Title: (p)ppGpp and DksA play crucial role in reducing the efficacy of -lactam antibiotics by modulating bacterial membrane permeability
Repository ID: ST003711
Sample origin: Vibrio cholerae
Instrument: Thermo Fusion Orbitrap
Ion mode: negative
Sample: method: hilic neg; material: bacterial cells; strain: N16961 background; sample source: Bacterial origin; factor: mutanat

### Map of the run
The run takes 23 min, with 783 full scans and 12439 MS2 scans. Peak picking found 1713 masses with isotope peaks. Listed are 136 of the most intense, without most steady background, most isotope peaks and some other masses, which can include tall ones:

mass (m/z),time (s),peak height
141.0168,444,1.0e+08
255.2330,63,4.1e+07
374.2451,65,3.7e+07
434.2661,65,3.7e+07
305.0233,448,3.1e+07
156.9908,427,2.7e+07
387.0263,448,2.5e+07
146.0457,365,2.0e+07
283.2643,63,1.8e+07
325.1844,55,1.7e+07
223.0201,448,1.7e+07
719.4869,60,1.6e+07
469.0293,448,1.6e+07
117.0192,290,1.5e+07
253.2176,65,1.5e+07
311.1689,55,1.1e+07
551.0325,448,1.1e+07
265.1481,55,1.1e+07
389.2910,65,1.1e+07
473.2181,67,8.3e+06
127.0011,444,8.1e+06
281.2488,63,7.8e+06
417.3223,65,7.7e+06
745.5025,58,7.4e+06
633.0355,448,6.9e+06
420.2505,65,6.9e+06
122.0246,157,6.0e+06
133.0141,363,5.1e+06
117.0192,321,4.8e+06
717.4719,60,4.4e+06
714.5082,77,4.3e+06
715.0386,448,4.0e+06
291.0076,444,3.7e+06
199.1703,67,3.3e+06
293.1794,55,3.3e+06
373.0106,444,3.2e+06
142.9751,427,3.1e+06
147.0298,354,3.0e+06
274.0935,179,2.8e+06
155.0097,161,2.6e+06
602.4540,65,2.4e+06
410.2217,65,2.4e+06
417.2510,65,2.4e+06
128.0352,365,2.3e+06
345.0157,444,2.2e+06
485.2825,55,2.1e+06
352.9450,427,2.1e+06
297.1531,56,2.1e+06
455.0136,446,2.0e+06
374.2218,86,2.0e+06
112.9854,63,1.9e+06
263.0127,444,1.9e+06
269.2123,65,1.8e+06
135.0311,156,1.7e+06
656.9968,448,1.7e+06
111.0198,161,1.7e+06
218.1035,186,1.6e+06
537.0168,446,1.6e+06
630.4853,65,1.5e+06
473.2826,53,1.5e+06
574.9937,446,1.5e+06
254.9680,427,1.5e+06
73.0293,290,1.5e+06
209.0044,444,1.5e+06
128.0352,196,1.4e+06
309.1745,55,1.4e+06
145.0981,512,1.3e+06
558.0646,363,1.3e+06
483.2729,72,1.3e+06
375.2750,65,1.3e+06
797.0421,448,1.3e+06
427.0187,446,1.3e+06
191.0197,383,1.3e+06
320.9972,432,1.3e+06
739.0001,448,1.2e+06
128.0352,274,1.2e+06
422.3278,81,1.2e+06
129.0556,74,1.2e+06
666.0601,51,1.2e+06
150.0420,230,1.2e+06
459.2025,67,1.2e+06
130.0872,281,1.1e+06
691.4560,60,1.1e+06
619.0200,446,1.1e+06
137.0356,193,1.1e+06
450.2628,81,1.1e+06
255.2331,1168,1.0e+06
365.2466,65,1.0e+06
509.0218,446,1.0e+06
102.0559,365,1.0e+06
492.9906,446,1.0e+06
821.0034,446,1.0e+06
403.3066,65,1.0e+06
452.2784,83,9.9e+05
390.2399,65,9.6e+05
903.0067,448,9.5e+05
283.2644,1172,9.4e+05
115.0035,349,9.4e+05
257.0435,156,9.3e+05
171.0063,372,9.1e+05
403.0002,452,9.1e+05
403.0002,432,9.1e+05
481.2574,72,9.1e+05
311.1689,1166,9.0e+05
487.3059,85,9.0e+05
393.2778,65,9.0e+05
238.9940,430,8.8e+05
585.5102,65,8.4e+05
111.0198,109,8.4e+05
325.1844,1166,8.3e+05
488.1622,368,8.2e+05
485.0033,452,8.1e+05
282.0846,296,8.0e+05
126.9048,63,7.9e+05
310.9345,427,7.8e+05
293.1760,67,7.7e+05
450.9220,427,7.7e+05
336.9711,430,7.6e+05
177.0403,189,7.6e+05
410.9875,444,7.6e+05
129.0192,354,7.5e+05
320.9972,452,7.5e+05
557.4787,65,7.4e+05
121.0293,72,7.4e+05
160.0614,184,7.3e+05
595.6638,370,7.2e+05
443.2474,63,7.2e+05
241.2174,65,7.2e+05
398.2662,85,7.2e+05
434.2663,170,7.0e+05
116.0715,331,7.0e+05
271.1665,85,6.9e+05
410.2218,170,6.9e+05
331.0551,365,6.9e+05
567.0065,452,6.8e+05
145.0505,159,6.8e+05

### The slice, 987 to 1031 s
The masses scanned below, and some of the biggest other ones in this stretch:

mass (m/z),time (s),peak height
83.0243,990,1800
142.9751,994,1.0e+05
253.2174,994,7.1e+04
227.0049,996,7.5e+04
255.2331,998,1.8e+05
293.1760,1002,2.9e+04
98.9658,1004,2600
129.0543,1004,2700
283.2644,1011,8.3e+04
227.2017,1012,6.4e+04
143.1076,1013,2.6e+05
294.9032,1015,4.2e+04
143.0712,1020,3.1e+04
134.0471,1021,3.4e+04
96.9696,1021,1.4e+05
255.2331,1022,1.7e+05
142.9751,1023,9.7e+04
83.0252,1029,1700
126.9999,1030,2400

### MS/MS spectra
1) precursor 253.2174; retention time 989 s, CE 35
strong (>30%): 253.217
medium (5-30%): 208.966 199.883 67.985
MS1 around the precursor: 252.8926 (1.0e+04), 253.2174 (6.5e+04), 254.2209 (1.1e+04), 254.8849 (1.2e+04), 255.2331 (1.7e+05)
Tentative composition C16H29O2-.

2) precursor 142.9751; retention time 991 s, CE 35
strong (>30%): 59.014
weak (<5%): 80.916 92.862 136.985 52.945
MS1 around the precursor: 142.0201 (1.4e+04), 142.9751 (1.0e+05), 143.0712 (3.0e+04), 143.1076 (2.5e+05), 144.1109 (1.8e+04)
Tentative composition C2H4ClO5-. This ion alone may not settle the call. (p = 0.72) The spectrum may be mixed.

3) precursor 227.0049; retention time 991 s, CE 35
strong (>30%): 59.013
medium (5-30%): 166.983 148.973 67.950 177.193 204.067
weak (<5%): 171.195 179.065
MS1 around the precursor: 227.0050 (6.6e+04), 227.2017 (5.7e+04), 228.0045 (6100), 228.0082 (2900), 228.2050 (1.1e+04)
Neutral losses: C2H4O2 to 166.983. Tentative formulas, best first: C6H11O5S2-, score 0.26.

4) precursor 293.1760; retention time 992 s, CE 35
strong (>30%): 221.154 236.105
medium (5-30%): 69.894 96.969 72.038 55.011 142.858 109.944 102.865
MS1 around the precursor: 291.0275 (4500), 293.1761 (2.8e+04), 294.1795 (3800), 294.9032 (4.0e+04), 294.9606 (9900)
Tentative composition C17H25O4-. (p = 0.77).
Peak formulas, by exact mass:
- 221.154 = C14H21O2- (loss of C3H4O2)
- 236.105 = C13H16O4-•

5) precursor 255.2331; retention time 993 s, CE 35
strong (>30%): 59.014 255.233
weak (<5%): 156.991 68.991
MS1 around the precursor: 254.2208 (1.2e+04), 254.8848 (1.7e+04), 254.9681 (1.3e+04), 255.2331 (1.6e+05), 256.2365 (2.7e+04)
Ion C16H31O2-, likely [M-H]- of C16H32O2; structure open. (p = 0.72).
Possible structures for C16H32O2 [M-H]- (probability):
- tetradecan-7-yl acetate, CCCCCCCC(CCCCCC)OC(C)=O, p=7%
- Tetradecyl acetate, CCCCCCCCCCCCCCOC(C)=O, p=6%
- tetradecan-2-yl acetate, CCCCCCCCCCCCC(C)OC(C)=O, p=6%
- tetradecan-6-yl acetate, CCCCCCCCC(CCCCC)OC(C)=O, p=5%
- not listed, p=76%
Peak formulas, by exact mass:
- 59.014 = C2H3O2-
- 255.233 = precursor

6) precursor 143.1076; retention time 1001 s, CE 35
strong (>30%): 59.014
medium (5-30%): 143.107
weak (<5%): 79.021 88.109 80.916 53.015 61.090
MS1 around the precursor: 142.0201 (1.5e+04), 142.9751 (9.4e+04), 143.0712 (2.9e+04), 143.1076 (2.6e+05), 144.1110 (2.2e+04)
Ion C8H15O2-, likely [M-H]- of C8H16O2; structure open. (p = 0.95).
Possible structures for C8H16O2 [M-H]- (probability):
- Hexyl acetate, CCCCCCOC(C)=O, p=25%
- not listed, p=75%
Peak formulas, by exact mass:
- 59.014 = C2H3O2- (loss of C6H12)
- 143.107 = precursor

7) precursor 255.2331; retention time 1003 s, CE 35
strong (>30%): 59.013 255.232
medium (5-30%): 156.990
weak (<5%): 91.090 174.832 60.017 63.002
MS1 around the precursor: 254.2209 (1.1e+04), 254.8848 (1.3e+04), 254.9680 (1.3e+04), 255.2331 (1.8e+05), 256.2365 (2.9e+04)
Ion C16H31O2-, likely [M-H]- of C16H32O2; structure open. (p = 0.94). Likely class: Fatty Acyls.
Peak formulas, by exact mass:
- 59.013 = C2H3O2-
- 255.232 = precursor

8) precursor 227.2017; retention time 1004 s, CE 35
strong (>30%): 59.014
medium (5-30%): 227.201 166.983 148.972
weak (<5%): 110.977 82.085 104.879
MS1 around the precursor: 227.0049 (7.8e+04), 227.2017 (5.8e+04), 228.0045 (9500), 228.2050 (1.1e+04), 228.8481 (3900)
Ion C14H27O2-, likely [M-H]- of C14H28O2; structure open. (p = 0.94). Likely class: Fatty Acyls.
Possible structures for C14H28O2 [M-H]- (probability):
- Dodecyl acetate, CCCCCCCCCCCCOC(C)=O, p=11%
- Myristic acid, CCCCCCCCCCCCCC(=O)O, p=10%
- not listed, p=79%
Peak formulas, by exact mass:
- 59.014 = C2H3O2-
- 227.201 = precursor

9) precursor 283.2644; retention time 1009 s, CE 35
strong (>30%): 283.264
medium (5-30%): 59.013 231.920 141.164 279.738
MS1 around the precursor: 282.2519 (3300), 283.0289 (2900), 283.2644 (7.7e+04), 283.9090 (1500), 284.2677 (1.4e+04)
Ion formula C18H35O2-; adduct and structure open. (p = 1.00).
Possible structures for C18H36O2 [M-H]- (probability):
- Palmityl acetate, CCCCCCCCCCCCCCCCOC(C)=O, p=25%
- not listed, p=75%
Peak formulas, by exact mass:
- 59.013 = C2H3O2-
- 141.164 = C10H21-
- 283.264 = precursor

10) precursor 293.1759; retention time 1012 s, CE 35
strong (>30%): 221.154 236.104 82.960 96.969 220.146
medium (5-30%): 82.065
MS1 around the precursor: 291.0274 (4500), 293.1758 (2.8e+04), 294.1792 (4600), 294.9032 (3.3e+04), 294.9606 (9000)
Ion formula C17H25O4-; adduct and structure open. (p = 1.00).
Peak formulas, by exact mass:
- 220.146 = C14H20O2-•
- 221.154 = C14H21O2- (loss of C3H4O2)
- 236.104 = C13H16O4-•

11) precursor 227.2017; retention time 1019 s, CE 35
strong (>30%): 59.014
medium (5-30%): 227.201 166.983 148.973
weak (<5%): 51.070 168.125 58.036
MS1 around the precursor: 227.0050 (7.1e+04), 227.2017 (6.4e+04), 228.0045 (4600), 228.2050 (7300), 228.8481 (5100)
Ion C14H27O2-, likely [M-H]- of C14H28O2; structure open. (p = 0.94). Likely class: Fatty Acyls.
Possible structures for C14H28O2 [M-H]- (probability):
- Dodecyl acetate, CCCCCCCCCCCCOC(C)=O, p=11%
- Myristic acid, CCCCCCCCCCCCCC(=O)O, p=10%
- not listed, p=79%
Peak formulas, by exact mass:
- 59.014 = C2H3O2-
- 227.201 = precursor

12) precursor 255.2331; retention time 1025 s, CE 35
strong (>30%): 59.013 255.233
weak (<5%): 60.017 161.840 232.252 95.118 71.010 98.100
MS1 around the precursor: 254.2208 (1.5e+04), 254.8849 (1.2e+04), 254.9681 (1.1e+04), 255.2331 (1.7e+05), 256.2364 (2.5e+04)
Ion C16H31O2-, likely [M-H]- of C16H32O2; structure open. (p = 0.86).
Peak formulas, by exact mass:
- 59.013 = C2H3O2-
- 255.233 = precursor

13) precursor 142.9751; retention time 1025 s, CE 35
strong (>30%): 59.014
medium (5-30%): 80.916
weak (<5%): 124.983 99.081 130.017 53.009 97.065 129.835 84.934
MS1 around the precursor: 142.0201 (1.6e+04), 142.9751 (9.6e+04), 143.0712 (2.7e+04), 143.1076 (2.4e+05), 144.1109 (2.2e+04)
Tentative composition C2H4ClO5-. This ion alone may not settle the call. (p = 0.78) The spectrum may be mixed.

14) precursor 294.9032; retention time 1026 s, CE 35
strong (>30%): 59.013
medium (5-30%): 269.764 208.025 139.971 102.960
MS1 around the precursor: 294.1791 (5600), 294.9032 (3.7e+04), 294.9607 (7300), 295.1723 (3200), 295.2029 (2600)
Likely salt cluster ion: C4H6O8ClK2-. This scan alone may not settle the call. (p = 0.95)

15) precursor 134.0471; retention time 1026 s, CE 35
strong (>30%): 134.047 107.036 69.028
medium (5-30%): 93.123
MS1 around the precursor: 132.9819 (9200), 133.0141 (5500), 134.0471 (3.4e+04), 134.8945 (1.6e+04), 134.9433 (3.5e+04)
Tentative composition C5H4N5-.

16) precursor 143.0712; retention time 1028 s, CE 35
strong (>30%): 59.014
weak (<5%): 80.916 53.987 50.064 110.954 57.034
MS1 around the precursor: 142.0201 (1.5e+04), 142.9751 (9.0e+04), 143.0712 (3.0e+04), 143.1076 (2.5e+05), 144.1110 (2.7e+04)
Ion C7H11O3-, likely [M-H]- of C7H12O3; structure open. (p = 0.70) The spectrum may be mixed.
Peak formulas, by exact mass:
- 59.014 = C2H3O2- (loss of C5H8O)

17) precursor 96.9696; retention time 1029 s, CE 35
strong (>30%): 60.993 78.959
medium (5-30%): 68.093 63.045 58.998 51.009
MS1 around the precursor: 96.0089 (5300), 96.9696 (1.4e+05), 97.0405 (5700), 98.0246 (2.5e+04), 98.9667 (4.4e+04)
Ion CH2ClO3-, likely [M-H]- of CH3ClO3; structure open. This scan alone may not settle the call. (p = 0.82).
Possible structures (probability):
- chloromethanetriol, OC(O)(O)Cl as [M-H]-, p=28%
- Carbonic acid, O=C(O)O as [M+Cl]-, p=8%
- not listed, p=64%
Peak formulas, by exact mass:
- 60.993 = CHO3- (loss of HCl)
- 78.959 = CClO2- (loss of H2O)

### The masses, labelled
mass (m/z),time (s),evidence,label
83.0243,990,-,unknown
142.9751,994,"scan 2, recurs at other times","tentatively C2H4ClO5- (the spectrum may be mixed) (perhaps background, or a peak's tail)"
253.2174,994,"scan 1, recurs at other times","tentatively C16H29O2- (perhaps background, or a peak's tail)"
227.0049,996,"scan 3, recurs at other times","unknown (perhaps background, or a peak's tail)"
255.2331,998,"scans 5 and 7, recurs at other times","probably C16H32O2 [M-H]- (perhaps background, or a peak's tail)"
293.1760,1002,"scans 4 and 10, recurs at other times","tentatively C17H25O4- (perhaps background, or a peak's tail)"
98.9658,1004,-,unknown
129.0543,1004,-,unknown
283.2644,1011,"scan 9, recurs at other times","C18H35O2- (perhaps background, or a peak's tail)"
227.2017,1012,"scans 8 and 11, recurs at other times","probably C14H28O2 [M-H]- (perhaps background, or a peak's tail)"
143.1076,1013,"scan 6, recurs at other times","probably C8H16O2 [M-H]- (perhaps background, or a peak's tail)"
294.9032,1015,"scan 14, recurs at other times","probably a salt cluster ion (perhaps background, or a peak's tail)"
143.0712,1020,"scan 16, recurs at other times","probably C7H12O3 [M-H]- (the spectrum may be mixed) (perhaps background, or a peak's tail)"
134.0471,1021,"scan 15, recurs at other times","tentatively C5H4N5- (perhaps background, or a peak's tail)"
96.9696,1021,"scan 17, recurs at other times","probably CH3ClO3 [M-H]- (perhaps background, or a peak's tail)"
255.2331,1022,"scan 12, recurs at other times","probably C16H32O2 [M-H]- (perhaps background, or a peak's tail)"
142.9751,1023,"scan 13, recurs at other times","tentatively C2H4ClO5- (the spectrum may be mixed) (perhaps background, or a peak's tail)"
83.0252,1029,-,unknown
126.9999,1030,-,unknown